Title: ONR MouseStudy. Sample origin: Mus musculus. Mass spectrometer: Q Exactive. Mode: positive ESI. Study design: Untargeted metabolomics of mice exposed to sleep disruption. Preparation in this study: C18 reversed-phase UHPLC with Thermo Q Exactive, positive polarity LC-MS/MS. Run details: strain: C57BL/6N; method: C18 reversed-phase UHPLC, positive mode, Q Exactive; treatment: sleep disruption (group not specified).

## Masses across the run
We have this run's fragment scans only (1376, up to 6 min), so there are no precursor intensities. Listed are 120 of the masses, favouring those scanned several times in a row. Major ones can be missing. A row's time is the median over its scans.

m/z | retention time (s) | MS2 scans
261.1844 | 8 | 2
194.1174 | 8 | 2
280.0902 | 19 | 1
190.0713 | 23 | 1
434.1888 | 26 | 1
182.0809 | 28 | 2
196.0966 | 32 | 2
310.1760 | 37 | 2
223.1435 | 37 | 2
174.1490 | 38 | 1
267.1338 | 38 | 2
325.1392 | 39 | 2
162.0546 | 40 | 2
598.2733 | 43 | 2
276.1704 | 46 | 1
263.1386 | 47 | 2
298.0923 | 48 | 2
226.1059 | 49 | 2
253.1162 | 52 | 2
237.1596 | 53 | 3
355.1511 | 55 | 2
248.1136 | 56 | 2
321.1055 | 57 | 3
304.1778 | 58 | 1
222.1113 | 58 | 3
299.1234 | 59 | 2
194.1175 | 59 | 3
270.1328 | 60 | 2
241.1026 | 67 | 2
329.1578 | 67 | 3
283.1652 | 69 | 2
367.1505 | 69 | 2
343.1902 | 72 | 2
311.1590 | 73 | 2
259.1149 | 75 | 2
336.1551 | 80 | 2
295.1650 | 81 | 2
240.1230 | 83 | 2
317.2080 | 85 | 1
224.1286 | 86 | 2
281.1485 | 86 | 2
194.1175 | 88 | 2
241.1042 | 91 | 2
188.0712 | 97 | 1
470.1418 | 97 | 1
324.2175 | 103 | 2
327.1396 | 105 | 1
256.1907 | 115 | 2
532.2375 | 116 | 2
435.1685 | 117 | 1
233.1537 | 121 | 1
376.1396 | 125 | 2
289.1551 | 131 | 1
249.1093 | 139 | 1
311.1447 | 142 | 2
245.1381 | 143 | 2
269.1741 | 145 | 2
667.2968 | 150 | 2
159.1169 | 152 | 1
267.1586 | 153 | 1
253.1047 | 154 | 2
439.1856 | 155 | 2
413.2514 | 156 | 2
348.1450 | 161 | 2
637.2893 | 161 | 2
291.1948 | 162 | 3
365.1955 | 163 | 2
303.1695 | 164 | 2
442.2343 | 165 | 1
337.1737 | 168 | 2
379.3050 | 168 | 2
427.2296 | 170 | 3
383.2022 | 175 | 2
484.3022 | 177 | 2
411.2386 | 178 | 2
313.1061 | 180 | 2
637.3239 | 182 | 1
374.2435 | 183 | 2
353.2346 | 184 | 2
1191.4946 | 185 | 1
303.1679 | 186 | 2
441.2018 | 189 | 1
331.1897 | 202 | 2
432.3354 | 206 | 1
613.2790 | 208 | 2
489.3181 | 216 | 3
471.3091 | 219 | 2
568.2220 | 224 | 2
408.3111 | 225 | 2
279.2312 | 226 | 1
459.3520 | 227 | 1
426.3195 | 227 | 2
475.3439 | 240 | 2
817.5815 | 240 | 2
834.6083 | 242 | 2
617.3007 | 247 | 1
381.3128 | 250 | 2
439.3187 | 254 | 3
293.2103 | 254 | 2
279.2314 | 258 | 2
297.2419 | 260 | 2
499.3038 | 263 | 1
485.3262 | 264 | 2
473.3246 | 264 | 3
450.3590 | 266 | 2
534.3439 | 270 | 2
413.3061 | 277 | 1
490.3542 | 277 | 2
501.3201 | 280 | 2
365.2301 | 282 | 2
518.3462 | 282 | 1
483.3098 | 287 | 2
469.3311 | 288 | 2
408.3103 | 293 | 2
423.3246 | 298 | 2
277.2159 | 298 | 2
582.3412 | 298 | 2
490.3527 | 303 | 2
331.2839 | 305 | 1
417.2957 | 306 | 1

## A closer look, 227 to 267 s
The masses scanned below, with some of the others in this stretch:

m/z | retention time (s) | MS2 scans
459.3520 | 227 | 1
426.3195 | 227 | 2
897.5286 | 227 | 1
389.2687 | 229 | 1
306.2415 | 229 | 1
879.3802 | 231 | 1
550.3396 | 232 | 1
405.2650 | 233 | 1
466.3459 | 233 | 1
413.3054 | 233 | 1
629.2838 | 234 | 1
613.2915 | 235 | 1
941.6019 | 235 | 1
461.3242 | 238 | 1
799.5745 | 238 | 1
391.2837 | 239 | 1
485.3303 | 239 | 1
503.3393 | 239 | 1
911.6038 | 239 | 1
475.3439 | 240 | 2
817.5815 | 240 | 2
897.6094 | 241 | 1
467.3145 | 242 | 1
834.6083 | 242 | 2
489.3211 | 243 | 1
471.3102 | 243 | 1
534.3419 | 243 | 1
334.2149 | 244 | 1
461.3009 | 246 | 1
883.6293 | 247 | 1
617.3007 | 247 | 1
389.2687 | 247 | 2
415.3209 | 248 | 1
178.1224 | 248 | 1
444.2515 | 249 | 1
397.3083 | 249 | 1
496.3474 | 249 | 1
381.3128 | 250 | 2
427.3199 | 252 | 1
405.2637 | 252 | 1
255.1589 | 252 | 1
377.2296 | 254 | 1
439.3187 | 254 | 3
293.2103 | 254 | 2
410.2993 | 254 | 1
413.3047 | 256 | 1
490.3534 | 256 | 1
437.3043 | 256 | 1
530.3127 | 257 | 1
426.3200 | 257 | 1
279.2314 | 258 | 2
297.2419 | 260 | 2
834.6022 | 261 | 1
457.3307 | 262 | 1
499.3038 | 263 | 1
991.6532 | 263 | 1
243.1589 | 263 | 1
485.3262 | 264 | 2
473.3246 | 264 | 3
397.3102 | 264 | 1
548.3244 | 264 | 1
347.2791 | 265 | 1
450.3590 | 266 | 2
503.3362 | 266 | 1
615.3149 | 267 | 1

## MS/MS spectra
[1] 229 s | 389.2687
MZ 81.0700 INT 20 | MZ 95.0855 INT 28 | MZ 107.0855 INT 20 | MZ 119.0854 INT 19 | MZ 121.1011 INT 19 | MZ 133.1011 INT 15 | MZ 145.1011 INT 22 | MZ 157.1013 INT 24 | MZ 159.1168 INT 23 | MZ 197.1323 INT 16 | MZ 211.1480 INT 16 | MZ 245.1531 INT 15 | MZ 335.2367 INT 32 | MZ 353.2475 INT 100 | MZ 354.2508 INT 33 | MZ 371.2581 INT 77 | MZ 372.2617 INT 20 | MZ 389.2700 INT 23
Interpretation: Likely formula C24H40O6 ([M+H-2H2O]+, ion C24H37O4+). Class: Steroids and steroid derivatives.
Peak formulas, by exact mass:
81.0700 = C6H9+
95.0855 = C7H11+
107.0855 = C8H11+
119.0854 = C9H11+
145.1011 = C11H13+
157.1013 = C12H13+
159.1168 = C12H15+
197.1323 = C15H17+
211.1480 = C16H19+
245.1531 = C16H21O2+
335.2367 = C24H31O+ loss of 3 H2O
353.2475 = C24H33O2+ loss of 2 H2O
371.2581 = C24H35O3+ loss of H2O
389.2700 = precursor
Ranked candidates:
3beta,7alpha,12alpha-Trihydroxychol-5-en-24-oic Acid, CC(CCC(=O)O)C1CCC2C3C(O)C=C4CC(O)CCC4(C)C3CC(O)C12C as [M+H-H2O]+, p=0.11
CC(CCC(=O)O)C1CCC2C3C(O)C(O)C4CC(O)CCC4(C)C3CC(O)C12C as [M+H-2H2O]+, p=0.05
CC(CCC(=O)O)C1CCC2C3C(=O)C(O)C4CC(O)CCC4(C)C3CCC12C as [M+H-H2O]+, p=0.04
none of these, p=0.80

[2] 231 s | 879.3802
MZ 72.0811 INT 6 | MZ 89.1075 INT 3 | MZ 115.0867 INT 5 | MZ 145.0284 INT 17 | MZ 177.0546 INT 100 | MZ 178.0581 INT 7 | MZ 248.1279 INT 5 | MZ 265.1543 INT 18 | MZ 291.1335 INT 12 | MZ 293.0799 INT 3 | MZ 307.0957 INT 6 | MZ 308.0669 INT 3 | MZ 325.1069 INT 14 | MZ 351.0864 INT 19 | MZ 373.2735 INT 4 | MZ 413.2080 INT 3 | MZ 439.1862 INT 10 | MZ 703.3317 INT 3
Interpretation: Likely formula C48H54N4O12 ([M+H]+, ion C48H55N4O12+).
Peak formulas, by exact mass:
72.0811 = C4H10N+
115.0867 = C5H11N2O+
145.0284 = C9H5O2+
177.0546 = C10H9O3+
248.1279 = C14H18NO3+
265.1543 = C14H21N2O3+
291.1335 = C15H19N2O4+
439.1862 = C24H27N2O6+

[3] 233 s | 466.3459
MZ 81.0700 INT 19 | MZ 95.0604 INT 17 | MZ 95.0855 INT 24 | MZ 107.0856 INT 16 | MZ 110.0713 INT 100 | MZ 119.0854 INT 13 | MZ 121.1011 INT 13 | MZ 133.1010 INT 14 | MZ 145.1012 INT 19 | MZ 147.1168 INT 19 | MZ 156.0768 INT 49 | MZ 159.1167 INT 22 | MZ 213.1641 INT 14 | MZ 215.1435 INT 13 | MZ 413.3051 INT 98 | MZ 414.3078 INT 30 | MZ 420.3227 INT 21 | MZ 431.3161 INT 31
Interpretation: By mass alone: 159.1167 C12H15+, 147.1168 C11H15+, 145.1012 C11H13+, 119.0854 C9H11+, 107.0856 C8H11+, 95.0855 C7H11+, 95.0604 C5H7N2+, 81.0700 C6H9+. No formula scored well. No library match.

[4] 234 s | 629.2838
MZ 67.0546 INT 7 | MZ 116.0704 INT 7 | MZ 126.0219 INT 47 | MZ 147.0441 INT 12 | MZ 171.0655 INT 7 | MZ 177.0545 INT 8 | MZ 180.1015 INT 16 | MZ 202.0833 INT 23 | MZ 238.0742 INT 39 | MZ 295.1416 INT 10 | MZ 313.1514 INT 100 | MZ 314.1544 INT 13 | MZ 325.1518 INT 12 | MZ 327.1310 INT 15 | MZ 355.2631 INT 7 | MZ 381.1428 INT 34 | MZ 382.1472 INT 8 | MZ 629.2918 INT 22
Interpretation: By mass alone: 116.0704 C5H10NO2+, 67.0546 C5H7+. No formula scored well. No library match.

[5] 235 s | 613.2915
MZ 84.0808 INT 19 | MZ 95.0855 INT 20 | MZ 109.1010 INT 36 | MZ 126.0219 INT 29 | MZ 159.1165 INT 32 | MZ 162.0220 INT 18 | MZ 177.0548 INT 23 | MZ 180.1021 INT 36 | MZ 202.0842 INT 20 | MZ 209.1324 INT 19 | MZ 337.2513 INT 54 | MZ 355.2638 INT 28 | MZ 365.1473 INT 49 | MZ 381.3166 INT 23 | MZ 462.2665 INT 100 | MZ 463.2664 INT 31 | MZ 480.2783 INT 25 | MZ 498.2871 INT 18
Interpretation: By mass alone: 159.1165 C12H15+, 109.1010 C8H13+, 95.0855 C7H11+, 84.0808 C5H10N+. No formula scored well. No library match.

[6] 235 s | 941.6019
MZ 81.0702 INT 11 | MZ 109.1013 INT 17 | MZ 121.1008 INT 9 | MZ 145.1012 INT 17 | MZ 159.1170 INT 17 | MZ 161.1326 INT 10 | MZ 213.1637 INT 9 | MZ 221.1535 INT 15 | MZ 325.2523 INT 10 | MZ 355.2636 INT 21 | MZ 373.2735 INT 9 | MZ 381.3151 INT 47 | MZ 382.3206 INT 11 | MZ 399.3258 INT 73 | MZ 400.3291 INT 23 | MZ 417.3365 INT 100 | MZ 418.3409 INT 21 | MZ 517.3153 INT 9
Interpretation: By mass alone: 161.1326 C12H17+, 159.1170 C12H15+, 145.1012 C11H13+, 109.1013 C8H13+, 81.0702 C6H9+. No formula scored well. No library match.

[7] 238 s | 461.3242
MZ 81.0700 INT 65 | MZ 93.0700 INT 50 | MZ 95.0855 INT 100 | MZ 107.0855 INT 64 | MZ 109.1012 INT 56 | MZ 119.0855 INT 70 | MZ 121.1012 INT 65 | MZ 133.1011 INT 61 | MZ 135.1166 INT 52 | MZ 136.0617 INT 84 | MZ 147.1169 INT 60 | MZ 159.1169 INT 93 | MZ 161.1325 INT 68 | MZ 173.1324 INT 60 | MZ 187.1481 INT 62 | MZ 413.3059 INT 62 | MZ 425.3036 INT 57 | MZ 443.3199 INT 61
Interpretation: Ion formula probably C28H45O5+.
Peak formulas, by exact mass:
81.0700 = C6H9+
93.0700 = C7H9+
95.0855 = C7H11+
107.0855 = C8H11+
109.1012 = C8H13+
119.0855 = C9H11+
135.1166 = C10H15+
147.1169 = C11H15+
159.1169 = C12H15+
161.1325 = C12H17+
173.1324 = C13H17+
187.1481 = C14H19+
413.3059 = C27H41O3+ loss of CH4O2
425.3036 = C28H41O3+ loss of 2 H2O

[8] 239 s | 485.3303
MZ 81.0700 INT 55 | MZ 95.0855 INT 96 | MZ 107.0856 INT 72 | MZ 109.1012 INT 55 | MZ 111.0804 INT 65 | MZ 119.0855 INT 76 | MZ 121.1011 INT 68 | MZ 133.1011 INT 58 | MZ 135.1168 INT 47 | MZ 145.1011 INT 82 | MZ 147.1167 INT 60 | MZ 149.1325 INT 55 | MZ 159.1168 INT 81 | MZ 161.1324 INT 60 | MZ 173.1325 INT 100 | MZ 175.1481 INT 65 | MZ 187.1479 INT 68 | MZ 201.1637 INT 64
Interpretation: Formula candidates: C23H49O10+ 0.51; C27H49O5S+ 0.23. The first would be C23H48O10 as [M+H]+. If C23H49O10+: peaks explained: 201.1637 C15H21+, 187.1479 C14H19+, 175.1481 C13H19+, 173.1325 C13H17+, 161.1324 C12H17+, 159.1168 C12H15+, 149.1325 C11H17+, 147.1167 C11H15+, 145.1011 C11H13+, 135.1168 C10H15+, 119.0855 C9H11+, 111.0804 C7H11O+, 109.1012 C8H13+, 107.0856 C8H11+, 95.0855 C7H11+, 81.0700 C6H9+. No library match.

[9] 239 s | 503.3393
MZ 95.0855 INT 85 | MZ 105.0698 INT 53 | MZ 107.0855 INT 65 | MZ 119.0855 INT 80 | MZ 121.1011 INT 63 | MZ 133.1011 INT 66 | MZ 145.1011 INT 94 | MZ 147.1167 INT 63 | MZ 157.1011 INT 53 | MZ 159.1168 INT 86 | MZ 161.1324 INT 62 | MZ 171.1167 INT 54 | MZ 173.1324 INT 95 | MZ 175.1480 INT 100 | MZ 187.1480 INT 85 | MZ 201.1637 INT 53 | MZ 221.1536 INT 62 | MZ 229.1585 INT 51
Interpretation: C30H46O6, [M+H]+: ilexgeninA or an isomer (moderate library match). CC1CCC2(C(=O)O)CCC3(C)C(=CCC4C5(C)CCC(O)C(C)(C(=O)O)C5CCC43C)C2C1(C)O. Compound class: Lipids and lipid-like molecules / Prenol lipids.
Peak formulas, by exact mass:
95.0855 = C7H11+
105.0698 = C8H9+
107.0855 = C8H11+
119.0855 = C9H11+
145.1011 = C11H13+
147.1167 = C11H15+
157.1011 = C12H13+
159.1168 = C12H15+
161.1324 = C12H17+
171.1167 = C13H15+
173.1324 = C13H17+
175.1480 = C13H19+
187.1480 = C14H19+
201.1637 = C15H21+
221.1536 = C14H21O2+

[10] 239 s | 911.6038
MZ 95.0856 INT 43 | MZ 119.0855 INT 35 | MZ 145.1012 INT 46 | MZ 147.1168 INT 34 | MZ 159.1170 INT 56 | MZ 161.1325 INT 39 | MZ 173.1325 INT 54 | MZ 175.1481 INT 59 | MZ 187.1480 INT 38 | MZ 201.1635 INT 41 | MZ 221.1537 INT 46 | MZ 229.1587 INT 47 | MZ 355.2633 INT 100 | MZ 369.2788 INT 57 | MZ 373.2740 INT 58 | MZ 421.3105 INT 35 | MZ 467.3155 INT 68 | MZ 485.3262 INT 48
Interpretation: By mass alone: 173.1325 C13H17+, 161.1325 C12H17+, 159.1170 C12H15+, 147.1168 C11H15+, 145.1012 C11H13+, 119.0855 C9H11+, 95.0856 C7H11+. No formula scored well. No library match.

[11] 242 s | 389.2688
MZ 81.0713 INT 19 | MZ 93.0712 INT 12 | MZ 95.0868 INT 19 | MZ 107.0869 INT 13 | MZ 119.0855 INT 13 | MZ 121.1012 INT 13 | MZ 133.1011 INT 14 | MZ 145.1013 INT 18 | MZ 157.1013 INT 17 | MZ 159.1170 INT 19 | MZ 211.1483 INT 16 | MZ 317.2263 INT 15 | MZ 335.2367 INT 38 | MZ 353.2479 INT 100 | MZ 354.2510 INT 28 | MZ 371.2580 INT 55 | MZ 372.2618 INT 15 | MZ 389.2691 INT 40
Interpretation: Composition C24H37O4+; not identified further. Class: Steroids and steroid derivatives.
Peak formulas, by exact mass:
119.0855 = C9H11+
145.1013 = C11H13+
157.1013 = C12H13+
159.1170 = C12H15+
211.1483 = C16H19+
317.2263 = C24H29+
335.2367 = C24H31O+ loss of 3 H2O
353.2479 = C24H33O2+ loss of 2 H2O
371.2580 = C24H35O3+ loss of H2O
389.2691 = precursor

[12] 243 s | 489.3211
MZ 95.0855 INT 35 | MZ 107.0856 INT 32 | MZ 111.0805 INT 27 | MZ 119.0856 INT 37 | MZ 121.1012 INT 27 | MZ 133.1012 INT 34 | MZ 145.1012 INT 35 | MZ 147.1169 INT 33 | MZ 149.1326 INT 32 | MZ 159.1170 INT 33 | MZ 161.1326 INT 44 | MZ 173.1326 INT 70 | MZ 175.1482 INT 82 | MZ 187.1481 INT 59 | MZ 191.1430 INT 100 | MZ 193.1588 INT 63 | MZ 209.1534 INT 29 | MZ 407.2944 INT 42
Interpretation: Composition C29H45O6+; not identified further.
Peak formulas, by exact mass:
95.0855 = C7H11+
107.0856 = C8H11+
111.0805 = C7H11O+
119.0856 = C9H11+
145.1012 = C11H13+
147.1169 = C11H15+
149.1326 = C11H17+
159.1170 = C12H15+
161.1326 = C12H17+
173.1326 = C13H17+
175.1482 = C13H19+
187.1481 = C14H19+
191.1430 = C13H19O+
193.1588 = C13H21O+
209.1534 = C13H21O2+
407.2944 = C28H39O2+

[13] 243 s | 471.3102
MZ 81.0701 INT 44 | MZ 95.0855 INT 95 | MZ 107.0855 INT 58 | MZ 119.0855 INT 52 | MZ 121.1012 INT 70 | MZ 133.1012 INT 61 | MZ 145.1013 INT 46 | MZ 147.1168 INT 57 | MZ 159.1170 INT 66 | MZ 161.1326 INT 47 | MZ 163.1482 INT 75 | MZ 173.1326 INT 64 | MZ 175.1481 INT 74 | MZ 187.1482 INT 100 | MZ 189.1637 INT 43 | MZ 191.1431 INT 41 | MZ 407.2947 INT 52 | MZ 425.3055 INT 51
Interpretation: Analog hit: Arjungenin | CC1(C)CCC2(C(=O)O)CCC3(C)C(=CCC4C5(C)CC(O)C(O)C(C)(CO)C5CCC43C)C2C1O | [M+H-H2O]+ | delta -16.0313 | -CH4. 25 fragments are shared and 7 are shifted. That gives C29H43O5+. The link is tentative.
Peak formulas, by exact mass:
95.0855 = C7H11+
107.0855 = C8H11+
119.0855 = C9H11+
145.1013 = C11H13+
147.1168 = C11H15+
159.1170 = C12H15+
161.1326 = C12H17+
163.1482 = C12H19+
173.1326 = C13H17+
175.1481 = C13H19+
187.1482 = C14H19+
189.1637 = C14H21+
191.1431 = C13H19O+
425.3055 = C28H41O3+ loss of CH2O2

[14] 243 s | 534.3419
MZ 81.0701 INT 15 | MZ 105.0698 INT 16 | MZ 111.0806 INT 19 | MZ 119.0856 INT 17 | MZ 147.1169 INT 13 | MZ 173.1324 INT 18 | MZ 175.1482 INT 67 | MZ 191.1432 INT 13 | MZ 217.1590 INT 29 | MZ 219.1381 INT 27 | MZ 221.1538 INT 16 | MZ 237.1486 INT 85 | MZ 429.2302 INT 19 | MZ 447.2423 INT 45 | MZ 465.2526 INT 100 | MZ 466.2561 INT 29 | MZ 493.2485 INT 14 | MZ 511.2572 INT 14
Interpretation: Likely formula C30H44O7 ([M+NH4]+, ion C30H48NO7+).
Peak formulas, by exact mass:
81.0701 = C6H9+
105.0698 = C8H9+
111.0806 = C7H11O+
119.0856 = C9H11+
147.1169 = C11H15+
173.1324 = C13H17+
175.1482 = C13H19+
191.1432 = C13H19O+
217.1590 = C15H21O+
219.1381 = C14H19O2+
221.1538 = C14H21O2+
237.1486 = C14H21O3+

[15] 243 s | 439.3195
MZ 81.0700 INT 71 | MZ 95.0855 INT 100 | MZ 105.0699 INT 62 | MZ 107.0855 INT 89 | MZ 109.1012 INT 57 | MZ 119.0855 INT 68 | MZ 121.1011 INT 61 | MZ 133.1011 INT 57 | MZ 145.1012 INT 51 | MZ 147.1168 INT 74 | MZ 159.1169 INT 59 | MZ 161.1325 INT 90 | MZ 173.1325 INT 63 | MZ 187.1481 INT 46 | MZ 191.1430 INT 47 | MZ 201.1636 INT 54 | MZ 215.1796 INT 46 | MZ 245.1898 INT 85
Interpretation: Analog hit: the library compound | CC(=CCCC(C)C1CCC2(C)C3=CCC4C(C)(C)C(=O)CCC4(C)C3CCC12C)C(=O)O | [M+H-H2O]+ | delta +1.9793 | +O -CH2. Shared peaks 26, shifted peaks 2. Ion formula C29H43O3+. The link is tentative.
Peak formulas, by exact mass:
81.0700 = C6H9+
95.0855 = C7H11+
105.0699 = C8H9+
107.0855 = C8H11+
109.1012 = C8H13+
119.0855 = C9H11+
145.1012 = C11H13+
147.1168 = C11H15+
159.1169 = C12H15+
161.1325 = C12H17+
173.1325 = C13H17+
187.1481 = C14H19+
191.1430 = C13H19O+
201.1636 = C15H21+
215.1796 = C16H23+

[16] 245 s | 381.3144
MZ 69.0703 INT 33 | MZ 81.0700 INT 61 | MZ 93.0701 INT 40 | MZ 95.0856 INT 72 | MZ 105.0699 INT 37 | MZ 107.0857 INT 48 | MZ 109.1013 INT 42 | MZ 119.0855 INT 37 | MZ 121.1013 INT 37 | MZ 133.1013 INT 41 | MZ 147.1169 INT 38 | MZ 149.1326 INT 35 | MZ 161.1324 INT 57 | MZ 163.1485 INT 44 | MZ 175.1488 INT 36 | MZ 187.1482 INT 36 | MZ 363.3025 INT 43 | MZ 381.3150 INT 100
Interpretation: Neutral losses: H2O to 363.3025. By mass alone: 163.1485 C12H19+, 161.1324 C12H17+, 149.1326 C11H17+, 147.1169 C11H15+, 119.0855 C9H11+, 109.1013 C8H13+, 107.0857 C8H11+, 105.0699 C8H9+, 95.0856 C7H11+, 93.0701 C7H9+, 81.0700 C6H9+, 69.0703 C5H9+. No formula scored well. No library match.

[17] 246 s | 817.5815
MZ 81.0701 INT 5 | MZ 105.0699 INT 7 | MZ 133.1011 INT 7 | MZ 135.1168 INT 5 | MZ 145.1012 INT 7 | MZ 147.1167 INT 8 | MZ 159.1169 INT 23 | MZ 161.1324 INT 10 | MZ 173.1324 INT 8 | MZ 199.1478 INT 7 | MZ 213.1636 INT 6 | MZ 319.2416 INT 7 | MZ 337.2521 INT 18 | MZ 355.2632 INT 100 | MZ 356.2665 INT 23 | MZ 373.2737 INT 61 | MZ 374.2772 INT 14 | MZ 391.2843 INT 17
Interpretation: Composition C48H81O10+; not identified further. Class: Steroids and steroid derivatives.
Peak formulas, by exact mass:
81.0701 = C6H9+
105.0699 = C8H9+
135.1168 = C10H15+
145.1012 = C11H13+
147.1167 = C11H15+
159.1169 = C12H15+
161.1324 = C12H17+
173.1324 = C13H17+
199.1478 = C15H19+
213.1636 = C16H21+
319.2416 = C24H31+
337.2521 = C24H33O+
355.2632 = C24H35O2+
373.2737 = C24H37O3+
391.2843 = C24H39O4+

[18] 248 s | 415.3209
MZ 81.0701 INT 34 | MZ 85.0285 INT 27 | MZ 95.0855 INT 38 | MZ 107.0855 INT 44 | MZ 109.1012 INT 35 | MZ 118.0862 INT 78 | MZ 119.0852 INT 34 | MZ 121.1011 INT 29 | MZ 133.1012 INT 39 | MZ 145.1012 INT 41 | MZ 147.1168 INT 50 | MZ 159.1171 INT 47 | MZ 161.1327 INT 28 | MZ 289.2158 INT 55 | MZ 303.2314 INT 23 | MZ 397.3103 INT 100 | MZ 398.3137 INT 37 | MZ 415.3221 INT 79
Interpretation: Composition C27H43O3+; not identified further. Class: Steroids and steroid derivatives.
Peak formulas, by exact mass:
81.0701 = C6H9+
85.0285 = C4H5O2+
95.0855 = C7H11+
107.0855 = C8H11+
109.1012 = C8H13+
119.0852 = C9H11+
145.1012 = C11H13+
147.1168 = C11H15+
159.1171 = C12H15+
161.1327 = C12H17+
289.2158 = C19H29O2+
303.2314 = C20H31O2+
397.3103 = C27H41O2+ loss of H2O
415.3221 = precursor

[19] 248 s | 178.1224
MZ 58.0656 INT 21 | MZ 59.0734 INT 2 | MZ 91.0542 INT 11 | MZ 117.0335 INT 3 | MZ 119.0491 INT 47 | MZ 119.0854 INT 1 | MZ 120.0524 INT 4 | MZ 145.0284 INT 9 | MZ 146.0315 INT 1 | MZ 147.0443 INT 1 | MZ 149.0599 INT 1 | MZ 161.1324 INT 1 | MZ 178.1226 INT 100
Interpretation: Composition C11H16NO+; not identified further.
Peak formulas, by exact mass:
58.0656 = C3H8N+
91.0542 = C7H7+ loss of C4H9NO
119.0491 = C8H7O+ loss of C3H9N
178.1226 = precursor
Ranked candidates for C11H16NO [M]+:
(3-formylphenyl)methyl-trimethylazanium, C[N+](C)(C)Cc1cccc(C=O)c1, p=0.34
(2-formylphenyl)methyl-trimethylazanium, C[N+](C)(C)Cc1ccccc1C=O, p=0.27
trimethyl(phenacyl)azanium, C[N+](C)(C)CC(=O)c1ccccc1, p=0.16
(4-formylphenyl)methyl-trimethylazanium, C[N+](C)(C)Cc1ccc(C=O)cc1, p=0.04
none of these, p=0.19

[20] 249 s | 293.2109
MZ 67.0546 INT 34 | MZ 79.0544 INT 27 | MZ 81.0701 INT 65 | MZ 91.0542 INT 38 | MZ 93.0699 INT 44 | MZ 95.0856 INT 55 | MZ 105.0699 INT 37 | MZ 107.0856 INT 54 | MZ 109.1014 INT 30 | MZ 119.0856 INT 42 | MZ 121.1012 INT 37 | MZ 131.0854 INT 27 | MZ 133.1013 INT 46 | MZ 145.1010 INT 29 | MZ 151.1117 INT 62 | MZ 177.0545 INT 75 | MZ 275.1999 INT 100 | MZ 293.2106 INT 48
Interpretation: Composition C18H29O3+; not identified further.
Peak formulas, by exact mass:
67.0546 = C5H7+
79.0544 = C6H7+
81.0701 = C6H9+
91.0542 = C7H7+
93.0699 = C7H9+
95.0856 = C7H11+
105.0699 = C8H9+
107.0856 = C8H11+
109.1014 = C8H13+
119.0856 = C9H11+
131.0854 = C10H11+
145.1010 = C11H13+
151.1117 = C10H15O+
275.1999 = C18H27O2+ loss of H2O
293.2106 = precursor

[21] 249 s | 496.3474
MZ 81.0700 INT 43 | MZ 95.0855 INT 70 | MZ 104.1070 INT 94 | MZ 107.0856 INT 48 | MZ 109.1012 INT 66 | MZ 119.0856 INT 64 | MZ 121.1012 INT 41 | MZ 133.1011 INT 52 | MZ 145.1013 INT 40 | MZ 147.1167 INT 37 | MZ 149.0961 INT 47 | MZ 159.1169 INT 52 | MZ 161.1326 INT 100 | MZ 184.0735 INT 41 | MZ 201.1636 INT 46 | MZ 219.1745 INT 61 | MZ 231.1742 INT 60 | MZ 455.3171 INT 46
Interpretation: By mass alone: 161.1326 C12H17+, 159.1169 C12H15+, 147.1167 C11H15+, 145.1013 C11H13+, 119.0856 C9H11+, 109.1012 C8H13+, 107.0856 C8H11+, 104.1070 C5H14NO+, 95.0855 C7H11+, 81.0700 C6H9+. Formula candidates: C24H50NO9+ 0.41; C28H50NO4S+ 0.09. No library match.

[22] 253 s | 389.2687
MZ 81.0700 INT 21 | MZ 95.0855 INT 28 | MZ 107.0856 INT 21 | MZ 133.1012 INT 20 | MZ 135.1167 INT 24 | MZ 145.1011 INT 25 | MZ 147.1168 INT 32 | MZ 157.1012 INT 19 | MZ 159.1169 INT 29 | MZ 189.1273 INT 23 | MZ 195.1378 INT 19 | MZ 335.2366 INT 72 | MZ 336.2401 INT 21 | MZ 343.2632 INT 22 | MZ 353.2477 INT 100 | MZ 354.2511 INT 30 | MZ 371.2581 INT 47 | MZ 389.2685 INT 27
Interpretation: Composition C24H37O4+; not identified further. Class: Steroids and steroid derivatives.
Peak formulas, by exact mass:
81.0700 = C6H9+
95.0855 = C7H11+
107.0856 = C8H11+
135.1167 = C10H15+
145.1011 = C11H13+
147.1168 = C11H15+
157.1012 = C12H13+
159.1169 = C12H15+
189.1273 = C13H17O+
195.1378 = C12H19O2+
335.2366 = C24H31O+ loss of 3 H2O
343.2632 = C23H35O2+ loss of CH2O2
353.2477 = C24H33O2+ loss of 2 H2O
371.2581 = C24H35O3+ loss of H2O
389.2685 = precursor

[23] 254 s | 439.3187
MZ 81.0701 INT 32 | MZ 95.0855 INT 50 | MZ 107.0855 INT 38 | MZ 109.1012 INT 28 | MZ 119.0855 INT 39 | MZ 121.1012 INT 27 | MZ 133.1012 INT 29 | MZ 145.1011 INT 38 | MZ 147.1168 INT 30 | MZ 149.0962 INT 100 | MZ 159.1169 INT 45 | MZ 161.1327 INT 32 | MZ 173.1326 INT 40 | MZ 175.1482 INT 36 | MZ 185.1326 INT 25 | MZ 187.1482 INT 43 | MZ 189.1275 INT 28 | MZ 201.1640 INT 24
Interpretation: Ion formula probably C29H43O3+.
Peak formulas, by exact mass:
81.0701 = C6H9+
95.0855 = C7H11+
107.0855 = C8H11+
109.1012 = C8H13+
119.0855 = C9H11+
145.1011 = C11H13+
147.1168 = C11H15+
149.0962 = C10H13O+
159.1169 = C12H15+
161.1327 = C12H17+
173.1326 = C13H17+
175.1482 = C13H19+
185.1326 = C14H17+
187.1482 = C14H19+
189.1275 = C13H17O+
201.1640 = C15H21+

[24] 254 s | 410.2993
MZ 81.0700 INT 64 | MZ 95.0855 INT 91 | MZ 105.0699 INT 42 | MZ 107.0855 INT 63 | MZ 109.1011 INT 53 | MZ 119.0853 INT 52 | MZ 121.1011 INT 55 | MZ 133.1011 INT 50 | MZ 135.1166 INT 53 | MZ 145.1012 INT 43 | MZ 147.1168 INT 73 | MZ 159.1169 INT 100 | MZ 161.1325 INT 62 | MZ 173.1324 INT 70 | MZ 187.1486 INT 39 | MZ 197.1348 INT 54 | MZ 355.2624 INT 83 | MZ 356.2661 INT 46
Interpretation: Neutral losses: 3 H2O to 356.2661. Formula candidates: C22H40N3O4+ 0.64. The first would be C22H39N3O4 as [M+H]+. If C22H40N3O4+: fragments: 187.1486 C14H19+, 173.1324 C13H17+, 161.1325 C12H17+, 159.1169 C12H15+, 147.1168 C11H15+, 145.1012 C11H13+, 135.1166 C10H15+, 119.0853 C9H11+, 109.1011 C8H13+, 107.0855 C8H11+, 105.0699 C8H9+, 95.0855 C7H11+, 81.0700 C6H9+. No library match. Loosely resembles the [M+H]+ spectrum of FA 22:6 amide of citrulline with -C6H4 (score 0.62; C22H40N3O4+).

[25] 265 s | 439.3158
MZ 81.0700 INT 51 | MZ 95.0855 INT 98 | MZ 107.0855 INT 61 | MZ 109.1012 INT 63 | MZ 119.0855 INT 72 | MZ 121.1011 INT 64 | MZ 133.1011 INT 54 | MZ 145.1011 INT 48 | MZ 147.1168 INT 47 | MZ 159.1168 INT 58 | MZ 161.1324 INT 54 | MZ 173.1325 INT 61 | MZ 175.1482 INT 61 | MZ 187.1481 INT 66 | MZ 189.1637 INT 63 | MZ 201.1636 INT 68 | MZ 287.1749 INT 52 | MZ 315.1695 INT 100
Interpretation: By mass alone: 173.1325 C13H17+, 161.1324 C12H17+, 159.1168 C12H15+, 147.1168 C11H15+, 145.1011 C11H13+, 119.0855 C9H11+, 109.1012 C8H13+, 107.0855 C8H11+, 95.0855 C7H11+, 81.0700 C6H9+. No formula scored well. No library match.

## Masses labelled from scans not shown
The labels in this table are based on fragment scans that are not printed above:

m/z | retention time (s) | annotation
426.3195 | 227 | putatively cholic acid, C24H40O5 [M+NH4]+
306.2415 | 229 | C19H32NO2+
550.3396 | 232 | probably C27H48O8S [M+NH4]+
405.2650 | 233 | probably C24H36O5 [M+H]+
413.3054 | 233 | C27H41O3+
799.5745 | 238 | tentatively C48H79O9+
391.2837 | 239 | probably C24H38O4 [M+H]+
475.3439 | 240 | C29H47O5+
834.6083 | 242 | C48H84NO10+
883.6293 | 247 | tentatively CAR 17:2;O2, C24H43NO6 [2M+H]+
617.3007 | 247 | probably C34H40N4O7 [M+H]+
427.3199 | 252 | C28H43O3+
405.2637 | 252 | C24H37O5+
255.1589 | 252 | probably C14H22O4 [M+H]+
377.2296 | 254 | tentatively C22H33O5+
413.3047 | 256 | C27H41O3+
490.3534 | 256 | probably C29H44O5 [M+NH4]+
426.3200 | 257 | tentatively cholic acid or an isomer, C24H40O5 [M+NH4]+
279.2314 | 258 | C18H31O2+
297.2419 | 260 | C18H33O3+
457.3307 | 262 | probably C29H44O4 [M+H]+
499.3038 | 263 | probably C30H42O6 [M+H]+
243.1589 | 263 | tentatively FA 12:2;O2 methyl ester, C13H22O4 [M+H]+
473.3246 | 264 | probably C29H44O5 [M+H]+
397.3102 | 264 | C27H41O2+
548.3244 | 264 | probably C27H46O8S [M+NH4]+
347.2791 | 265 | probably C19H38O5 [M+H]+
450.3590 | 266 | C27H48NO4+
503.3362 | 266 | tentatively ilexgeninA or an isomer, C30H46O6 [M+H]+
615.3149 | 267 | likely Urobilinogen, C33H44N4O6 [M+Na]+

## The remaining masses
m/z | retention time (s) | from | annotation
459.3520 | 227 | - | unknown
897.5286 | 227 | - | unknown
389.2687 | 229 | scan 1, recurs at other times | probably C24H40O6 [M+H-2H2O]+ (perhaps background, or a peak's tail)
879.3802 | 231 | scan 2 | probably C48H54N4O12 [M+H]+
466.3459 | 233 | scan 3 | unknown
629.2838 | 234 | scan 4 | unknown
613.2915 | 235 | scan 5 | unknown
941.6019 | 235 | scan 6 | unknown
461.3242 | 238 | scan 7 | tentatively C28H45O5+
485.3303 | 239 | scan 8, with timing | probably [M+H-H2O]+ of the molecule that gives 503.3393 (tentatively ilexgeninA or an isomer)
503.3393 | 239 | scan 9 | tentatively ilexgeninA or an isomer, C30H46O6 [M+H]+
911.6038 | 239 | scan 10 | unknown
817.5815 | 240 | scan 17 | C48H81O10+
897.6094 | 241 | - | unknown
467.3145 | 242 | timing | probably [M+H-2H2O]+ of the molecule that gives 503.3393 (tentatively ilexgeninA or an isomer)
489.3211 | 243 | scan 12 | C29H45O6+
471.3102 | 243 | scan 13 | C29H43O5+
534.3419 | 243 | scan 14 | probably C30H44O7 [M+NH4]+
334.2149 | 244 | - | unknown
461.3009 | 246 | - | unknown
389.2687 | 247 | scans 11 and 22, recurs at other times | C24H37O4+ (perhaps background, or a peak's tail)
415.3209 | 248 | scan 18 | C27H43O3+
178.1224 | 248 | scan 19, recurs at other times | C11H16NO+ (perhaps background, or a peak's tail)
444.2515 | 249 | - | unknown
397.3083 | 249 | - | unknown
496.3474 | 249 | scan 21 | unknown
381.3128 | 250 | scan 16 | unknown
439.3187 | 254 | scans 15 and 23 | C29H43O3+
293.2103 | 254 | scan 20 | C18H29O3+
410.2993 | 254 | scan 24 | unknown
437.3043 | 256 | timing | probably [M+H-2H2O]+ of the molecule that gives 490.3534 (C29H44O5)
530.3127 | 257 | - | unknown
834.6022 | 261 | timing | probably [2M+NH4]+ of the molecule that gives 426.3200 (tentatively cholic acid or an isomer)
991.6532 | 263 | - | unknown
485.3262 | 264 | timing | probably [M+H-H2O]+ of the molecule that gives 503.3362 (tentatively ilexgeninA or an isomer)

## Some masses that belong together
- At 239 s, 3 masses probably come from one molecule, tentatively ilexgeninA or an isomer (C30H46O6): 503.3393 [M+H]+, 485.3303 [M+H-H2O]+ and 467.3145 [M+H-2H2O]+.
- At 256 s, 2 masses probably come from one molecule, C29H44O5: 490.3534 [M+NH4]+ and 437.3043 [M+H-2H2O]+.
- At 257 s, 2 masses probably come from one molecule, tentatively cholic acid or an isomer (C24H40O5): 426.3200 [M+NH4]+ and 834.6022 [2M+NH4]+.
- At 266 s, 2 masses probably come from one molecule, tentatively ilexgeninA or an isomer (C30H46O6): 503.3362 [M+H]+ and 485.3262 [M+H-H2O]+.